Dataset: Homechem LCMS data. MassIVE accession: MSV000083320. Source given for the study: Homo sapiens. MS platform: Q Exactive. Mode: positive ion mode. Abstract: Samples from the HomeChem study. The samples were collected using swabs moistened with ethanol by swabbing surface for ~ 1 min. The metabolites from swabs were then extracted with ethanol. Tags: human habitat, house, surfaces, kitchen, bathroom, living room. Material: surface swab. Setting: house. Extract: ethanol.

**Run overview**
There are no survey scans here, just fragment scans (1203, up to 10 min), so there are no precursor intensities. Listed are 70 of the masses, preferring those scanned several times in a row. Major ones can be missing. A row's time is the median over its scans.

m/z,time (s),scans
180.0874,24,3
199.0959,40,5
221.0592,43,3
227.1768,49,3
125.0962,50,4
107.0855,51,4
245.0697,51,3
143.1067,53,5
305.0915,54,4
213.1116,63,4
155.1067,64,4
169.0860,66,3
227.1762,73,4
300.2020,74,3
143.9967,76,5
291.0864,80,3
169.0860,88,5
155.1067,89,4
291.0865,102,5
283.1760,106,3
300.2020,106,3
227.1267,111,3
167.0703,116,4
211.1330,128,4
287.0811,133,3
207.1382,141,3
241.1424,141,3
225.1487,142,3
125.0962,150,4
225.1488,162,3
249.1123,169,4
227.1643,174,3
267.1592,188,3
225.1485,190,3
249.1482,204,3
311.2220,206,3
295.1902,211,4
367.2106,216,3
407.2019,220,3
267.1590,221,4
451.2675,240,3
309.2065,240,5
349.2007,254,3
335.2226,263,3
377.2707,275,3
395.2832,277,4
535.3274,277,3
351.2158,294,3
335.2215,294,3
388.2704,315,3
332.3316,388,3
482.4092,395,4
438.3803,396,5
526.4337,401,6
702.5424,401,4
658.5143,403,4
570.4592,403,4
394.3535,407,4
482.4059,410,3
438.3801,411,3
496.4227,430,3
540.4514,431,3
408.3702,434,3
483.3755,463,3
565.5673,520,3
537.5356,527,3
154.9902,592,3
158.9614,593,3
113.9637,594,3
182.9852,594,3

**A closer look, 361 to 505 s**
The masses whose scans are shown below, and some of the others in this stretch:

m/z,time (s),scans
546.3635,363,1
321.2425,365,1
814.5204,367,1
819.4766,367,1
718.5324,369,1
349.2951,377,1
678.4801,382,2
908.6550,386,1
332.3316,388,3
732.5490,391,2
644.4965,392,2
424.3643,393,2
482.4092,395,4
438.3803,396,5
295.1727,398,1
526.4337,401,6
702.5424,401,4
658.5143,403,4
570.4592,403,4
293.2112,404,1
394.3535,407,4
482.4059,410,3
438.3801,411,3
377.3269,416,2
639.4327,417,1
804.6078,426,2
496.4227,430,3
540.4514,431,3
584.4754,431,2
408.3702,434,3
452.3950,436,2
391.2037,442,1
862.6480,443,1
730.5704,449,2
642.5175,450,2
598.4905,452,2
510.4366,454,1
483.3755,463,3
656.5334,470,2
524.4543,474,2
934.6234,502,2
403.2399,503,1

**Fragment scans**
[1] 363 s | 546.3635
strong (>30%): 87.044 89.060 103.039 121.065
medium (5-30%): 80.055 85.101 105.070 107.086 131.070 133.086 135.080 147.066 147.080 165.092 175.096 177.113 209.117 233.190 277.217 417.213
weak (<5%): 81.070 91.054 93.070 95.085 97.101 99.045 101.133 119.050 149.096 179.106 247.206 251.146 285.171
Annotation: C28H52NO9+; most likely C28H48O9 as [M+NH4]+. No structure assigned. Estimated probability 0.98.
Structure candidates for C28H48O9 [M+NH4]+, most likely first:
  CC(C)(C)CC(C)(C)c1ccc(OCCOCCOCCOCCOCCOCCOCC(=O)O)cc1 (in silico) 0.22
  CCCCCCCCc1ccc(OCCOCCOCCOCCOCCOCCOCC(=O)O)cc1 0.06
  not listed 0.72
Peak formulas, by exact mass:
  417.213 C20H33O9+
  277.217 C18H29O2+
  233.190 C16H25O+
  209.117 C12H17O3+
  179.106 C11H15O2+
  177.113 C8H17O4+
  175.096 C8H15O4+
  165.092 C10H13O2+
  149.096 C10H13O+
  147.080 C10H11O+
  147.066 C6H11O4+
  135.080 C9H11O+
  133.086 C6H13O3+
  131.070 C6H11O3+
  121.065 C8H9O+
  107.086 C8H11+
  105.070 C8H9+
  103.039 C4H7O3+
  91.054 C7H7+
  89.060 C4H9O2+
  87.044 C4H7O2+
  85.101 C6H13+
  81.070 C6H9+

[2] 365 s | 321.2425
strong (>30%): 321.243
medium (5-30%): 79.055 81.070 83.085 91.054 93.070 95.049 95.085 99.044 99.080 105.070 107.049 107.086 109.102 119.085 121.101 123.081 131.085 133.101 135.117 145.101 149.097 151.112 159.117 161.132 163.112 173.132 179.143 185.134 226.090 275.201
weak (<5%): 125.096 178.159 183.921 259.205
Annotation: Level 3: related to FA 18:3;O, with +C2H2 (+26.0157 Da). (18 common, 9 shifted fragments) Ion C20H33O3+, neutral C20H32O3. The scaffold is a hypothesis.
Peak formulas, by exact mass:
  321.243 precursor
  259.205 C18H27O+
  179.143 C12H19O+
  173.132 C13H17+
  161.132 C12H17+
  159.117 C12H15+
  151.112 C10H15O+
  149.097 C10H13O+
  145.101 C11H13+
  135.117 C10H15+
  133.101 C10H13+
  131.085 C10H11+
  125.096 C8H13O+
  123.081 C8H11O+
  121.101 C9H13+
  119.085 C9H11+
  109.102 C8H13+
  107.086 C8H11+
  107.049 C7H7O+
  105.070 C8H9+
  99.080 C6H11O+
  95.085 C7H11+
  95.049 C6H7O+
  93.070 C7H9+
  91.054 C7H7+
  83.085 C6H11+
  81.070 C6H9+
  79.055 C6H7+

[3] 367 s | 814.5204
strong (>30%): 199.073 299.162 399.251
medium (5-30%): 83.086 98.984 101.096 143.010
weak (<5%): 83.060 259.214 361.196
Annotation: [2M+NH4]+ of C18H39O7P, probably Tri(butoxyethyl)phosphate, CCCCOCCOP(=O)(OCCOCCCC)OCCOCCCC. Estimated probability 0.84. Likely class: Organic phosphoric acids and derivatives. Another ion of the same compound would help confirm this.
Peak formulas, by exact mass:
  399.251 C18H40O7P+
  299.162 C12H28O6P+
  199.073 C6H16O5P+
  143.010 C2H8O5P+
  101.096 C6H13O+
  98.984 H4O4P+
  83.086 C6H11+

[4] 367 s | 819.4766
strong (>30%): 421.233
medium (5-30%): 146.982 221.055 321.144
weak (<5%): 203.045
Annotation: Elutes with scan 3, and together they fit one molecule, C18H39O7P, as [2M+NH4]+ there and [2M+Na]+ here. That would make the ion C36H78NaO14P2+.
Peak formulas, by exact mass:
  421.233 C18H39NaO7P+
  321.144 C12H27NaO6P+
  221.055 C6H15NaO5P+

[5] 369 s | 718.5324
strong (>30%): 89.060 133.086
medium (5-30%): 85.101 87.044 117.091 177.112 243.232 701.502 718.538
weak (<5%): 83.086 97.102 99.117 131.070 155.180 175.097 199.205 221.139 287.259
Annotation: C35H76NO13+; most likely C35H72O13 as [M+NH4]+. No structure assigned. Estimated probability 0.97.
Structure candidates for C35H72O13 [M+NH4]+, most likely first:
  CCCCCCCCCCCOCCOCCOCCOCCOCCOCCOCCOCCOCCOCCOCCOCCO 0.48
  not listed 0.52
Peak formulas, by exact mass:
  718.538 precursor
  287.259 C17H35O3+
  243.232 C15H31O2+
  177.112 C8H17O4+
  133.086 C6H13O3+
  117.091 C6H13O2+
  99.117 C7H15+
  97.102 C7H13+
  89.060 C4H9O2+
  87.044 C4H7O2+
  85.101 C6H13+

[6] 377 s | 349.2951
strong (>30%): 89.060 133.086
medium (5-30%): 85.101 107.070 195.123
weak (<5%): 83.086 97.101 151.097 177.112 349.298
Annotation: The ion is C19H41O5+. Estimated probability 1.00. Likely class: Organooxygen compounds.
Peak formulas, by exact mass:
  349.298 precursor
  195.123 C8H19O5+
  151.097 C6H15O4+
  107.070 C4H11O3+
  85.101 C6H13+

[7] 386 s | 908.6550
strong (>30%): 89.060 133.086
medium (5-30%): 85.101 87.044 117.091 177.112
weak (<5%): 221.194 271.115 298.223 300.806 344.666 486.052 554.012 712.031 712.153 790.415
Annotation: C44H94NO17+; most likely C44H90O17 as [M+NH4]+. No structure assigned. Estimated probability 0.93.
Peak formulas, by exact mass:
  177.112 C8H17O4+
  133.086 C6H13O3+
  117.091 C6H13O2+
  89.060 C4H9O2+
  87.044 C4H7O2+
  85.101 C6H13+

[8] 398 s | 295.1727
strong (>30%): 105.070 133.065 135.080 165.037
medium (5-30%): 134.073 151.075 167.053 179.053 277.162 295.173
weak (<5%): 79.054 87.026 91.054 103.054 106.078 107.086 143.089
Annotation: Ion formula probably C17H27O2S+. Estimated probability 0.79.
Peak formulas, by exact mass:
  295.173 precursor
  277.162 C17H25OS+
  179.053 C10H11OS+
  167.053 C9H11OS+
  165.037 C9H9OS+
  151.075 C9H11O2+
  135.080 C9H11O+
  134.073 C9H10O+•
  133.065 C9H9O+
  105.070 C8H9+
  79.054 C6H7+

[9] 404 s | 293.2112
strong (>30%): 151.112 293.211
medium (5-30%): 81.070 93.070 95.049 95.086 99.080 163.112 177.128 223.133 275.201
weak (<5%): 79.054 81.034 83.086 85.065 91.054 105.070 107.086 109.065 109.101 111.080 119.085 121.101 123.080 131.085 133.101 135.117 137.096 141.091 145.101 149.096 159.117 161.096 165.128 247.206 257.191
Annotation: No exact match. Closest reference: FA 18:3;O ([M+H-H2O]+ 277.2162), shifted by +15.9949 (+O). (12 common, 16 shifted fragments) Ion formula C18H29O3+. The formula is firmer than the structure.
Peak formulas, by exact mass:
  293.211 precursor
  275.201 C18H27O2+
  257.191 C18H25O+
  247.206 C17H27O+
  223.133 C13H19O3+
  177.128 C12H17O+
  165.128 C11H17O+
  163.112 C11H15O+
  161.096 C11H13O+
  159.117 C12H15+
  151.112 C10H15O+
  149.096 C10H13O+
  145.101 C11H13+
  137.096 C9H13O+
  135.117 C10H15+
  133.101 C10H13+
  131.085 C10H11+
  123.080 C8H11O+
  121.101 C9H13+
  119.085 C9H11+
  111.080 C7H11O+
  109.101 C8H13+
  109.065 C7H9O+
  107.086 C8H11+
  105.070 C8H9+
  99.080 C6H11O+
  95.086 C7H11+
  95.049 C6H7O+
  93.070 C7H9+
  91.054 C7H7+
  83.086 C6H11+
  81.070 C6H9+
  79.054 C6H7+

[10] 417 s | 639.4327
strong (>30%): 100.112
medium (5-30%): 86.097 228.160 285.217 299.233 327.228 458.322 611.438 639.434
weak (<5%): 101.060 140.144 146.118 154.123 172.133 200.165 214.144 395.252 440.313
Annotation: C33H59N4O8+; most likely C33H58N4O8 as [M+H]+. No structure assigned. Estimated probability 1.00.
Peak formulas, by exact mass:
  639.434 precursor
  611.438 C32H59N4O7+
  458.322 C23H44N3O6+
  327.228 C17H31N2O4+
  299.233 C16H31N2O3+
  285.217 C15H29N2O3+
  228.160 C12H22NO3+
  172.133 C9H18NO2+
  146.118 C7H16NO2+
  100.112 C6H14N+
  86.097 C5H12N+

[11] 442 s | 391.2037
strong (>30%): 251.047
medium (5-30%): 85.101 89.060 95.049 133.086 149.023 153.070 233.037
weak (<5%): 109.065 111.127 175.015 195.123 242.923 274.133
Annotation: Tentative: Isodecyl diphenyl phosphate (C22H31O4P, [M+H]+), CC(C)CCCCCCCOP(=O)(Oc1ccccc1)Oc1ccccc1, or a close isomer.
Peak formulas, by exact mass:
  251.047 C12H12O4P+
  233.037 C12H10O3P+
  153.070 C12H9+
  95.049 C6H7O+
  85.101 C6H13+

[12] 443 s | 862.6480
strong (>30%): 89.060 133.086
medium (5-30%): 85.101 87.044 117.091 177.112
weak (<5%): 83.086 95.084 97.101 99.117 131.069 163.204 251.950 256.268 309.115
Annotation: C43H92NO15+; most likely C43H88O15 as [M+NH4]+. No structure assigned. Estimated probability 0.94. Likely class: Organooxygen compounds.
Peak formulas, by exact mass:
  177.112 C8H17O4+
  133.086 C6H13O3+
  117.091 C6H13O2+
  89.060 C4H9O2+
  87.044 C4H7O2+
  85.101 C6H13+
  83.086 C6H11+

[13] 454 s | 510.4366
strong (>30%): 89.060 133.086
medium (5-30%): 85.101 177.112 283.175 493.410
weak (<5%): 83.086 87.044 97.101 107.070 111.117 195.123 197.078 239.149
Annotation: C27H60NO7+; most likely C27H56O7 as [M+NH4]+. No structure assigned. Estimated probability 0.98.
Structure candidates for C27H56O7 [M+NH4]+, most likely first:
  CCCCCCCCCCCCCCCOCCOCCOCCOCCOCCOCCO 0.50
  not listed 0.50
Peak formulas, by exact mass:
  493.410 C27H57O7+
  283.175 C12H27O7+
  85.101 C6H13+

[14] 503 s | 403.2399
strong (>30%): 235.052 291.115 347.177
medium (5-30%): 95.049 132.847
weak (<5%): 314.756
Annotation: C24H36O3P+; most likely C24H35O3P as [M+H]+. No structure assigned. Estimated probability 0.95.
Structure candidates for C24H35O3P [M+H]+, most likely first:
  CC(C)(C)c1ccc(OP(O)Oc2ccc(C(C)(C)C)cc2C(C)(C)C)cc1 0.12
  CC(C)(C)c1ccc(OP(O)Oc2ccccc2C(C)(C)C)c(C(C)(C)C)c1 0.09
  CCCCOP(Oc1ccc(C(C)(C)C)cc1)Oc1ccc(C(C)(C)C)cc1 (in silico) 0.04
  not listed 0.75
Peak formulas, by exact mass:
  347.177 C20H28O3P+
  291.115 C16H20O3P+
  235.052 C12H12O3P+

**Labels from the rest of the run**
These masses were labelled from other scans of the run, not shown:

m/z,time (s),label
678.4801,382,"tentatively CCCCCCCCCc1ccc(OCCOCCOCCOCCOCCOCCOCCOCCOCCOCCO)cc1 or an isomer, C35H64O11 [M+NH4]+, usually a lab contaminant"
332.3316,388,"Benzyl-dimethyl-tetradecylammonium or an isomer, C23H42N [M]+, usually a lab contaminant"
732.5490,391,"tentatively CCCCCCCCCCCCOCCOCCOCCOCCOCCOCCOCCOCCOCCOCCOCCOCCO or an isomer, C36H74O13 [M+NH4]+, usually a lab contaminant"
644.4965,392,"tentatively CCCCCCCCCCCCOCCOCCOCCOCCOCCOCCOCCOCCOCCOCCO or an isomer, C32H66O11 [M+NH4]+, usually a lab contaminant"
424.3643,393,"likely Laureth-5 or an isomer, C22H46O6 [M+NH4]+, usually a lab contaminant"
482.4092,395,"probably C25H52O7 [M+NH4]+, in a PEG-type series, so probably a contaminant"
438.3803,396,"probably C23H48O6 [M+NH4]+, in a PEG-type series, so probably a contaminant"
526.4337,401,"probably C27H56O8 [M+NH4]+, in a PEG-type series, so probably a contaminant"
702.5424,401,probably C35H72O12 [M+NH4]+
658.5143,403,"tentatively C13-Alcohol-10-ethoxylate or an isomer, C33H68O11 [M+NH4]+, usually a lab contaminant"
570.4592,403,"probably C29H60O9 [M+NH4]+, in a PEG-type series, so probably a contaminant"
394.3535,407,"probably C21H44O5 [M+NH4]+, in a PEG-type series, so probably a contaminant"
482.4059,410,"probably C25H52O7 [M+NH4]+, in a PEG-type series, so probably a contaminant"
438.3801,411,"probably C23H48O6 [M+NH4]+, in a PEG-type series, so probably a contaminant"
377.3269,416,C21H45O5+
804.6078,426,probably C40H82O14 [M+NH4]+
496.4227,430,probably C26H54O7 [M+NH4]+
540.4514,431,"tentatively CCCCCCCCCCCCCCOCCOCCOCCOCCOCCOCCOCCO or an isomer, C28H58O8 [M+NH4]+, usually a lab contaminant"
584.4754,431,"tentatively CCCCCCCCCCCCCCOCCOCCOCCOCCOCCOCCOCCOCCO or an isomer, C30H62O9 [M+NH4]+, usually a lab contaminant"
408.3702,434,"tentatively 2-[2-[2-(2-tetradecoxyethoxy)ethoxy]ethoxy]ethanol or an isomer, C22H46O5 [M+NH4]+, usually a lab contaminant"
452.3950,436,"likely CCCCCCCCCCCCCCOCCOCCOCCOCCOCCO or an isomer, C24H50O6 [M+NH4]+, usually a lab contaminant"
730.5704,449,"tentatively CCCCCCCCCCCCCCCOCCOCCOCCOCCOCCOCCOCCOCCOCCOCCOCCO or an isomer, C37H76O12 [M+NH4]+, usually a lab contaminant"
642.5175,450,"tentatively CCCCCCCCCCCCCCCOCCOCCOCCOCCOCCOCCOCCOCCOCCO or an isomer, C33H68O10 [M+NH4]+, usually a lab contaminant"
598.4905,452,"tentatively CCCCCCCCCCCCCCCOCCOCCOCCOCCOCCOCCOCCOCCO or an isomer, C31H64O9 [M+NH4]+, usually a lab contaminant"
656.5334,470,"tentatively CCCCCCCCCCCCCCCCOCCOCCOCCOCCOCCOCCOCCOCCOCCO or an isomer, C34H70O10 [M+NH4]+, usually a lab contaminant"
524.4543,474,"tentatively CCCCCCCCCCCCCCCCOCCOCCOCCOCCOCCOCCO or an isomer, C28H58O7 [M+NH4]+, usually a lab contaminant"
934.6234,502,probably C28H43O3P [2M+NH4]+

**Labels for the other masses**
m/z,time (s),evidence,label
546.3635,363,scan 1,probably C28H48O9 [M+NH4]+
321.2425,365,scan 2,C20H33O3+
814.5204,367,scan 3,"likely Tri(butoxyethyl)phosphate, C18H39O7P [2M+NH4]+, usually a lab contaminant"
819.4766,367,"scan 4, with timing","probably [2M+Na]+ of the molecule that gives 814.5204 (likely Tri(butoxyethyl)phosphate), usually a lab contaminant"
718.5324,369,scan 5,"probably C35H72O13 [M+NH4]+, in a PEG-type series, so probably a contaminant"
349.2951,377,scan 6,C19H41O5+
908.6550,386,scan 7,"probably C44H90O17 [M+NH4]+, in a PEG-type series, so probably a contaminant"
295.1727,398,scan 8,tentatively C17H27O2S+
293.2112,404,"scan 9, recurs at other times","C18H29O3+ (perhaps background, or a peak's tail)"
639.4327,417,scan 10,probably C33H58N4O8 [M+H]+
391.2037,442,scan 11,"tentatively Isodecyl diphenyl phosphate or an isomer, C22H31O4P [M+H]+, usually a lab contaminant"
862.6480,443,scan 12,probably C43H88O15 [M+NH4]+
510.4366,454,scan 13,probably C27H56O7 [M+NH4]+
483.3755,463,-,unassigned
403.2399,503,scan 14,probably C24H35O3P [M+H]+

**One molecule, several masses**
- At 367 s, 2 masses probably come from one molecule, likely Tri(butoxyethyl)phosphate (C18H39O7P), usually a lab contaminant: 814.5204 [2M+NH4]+ and 819.4766 [2M+Na]+.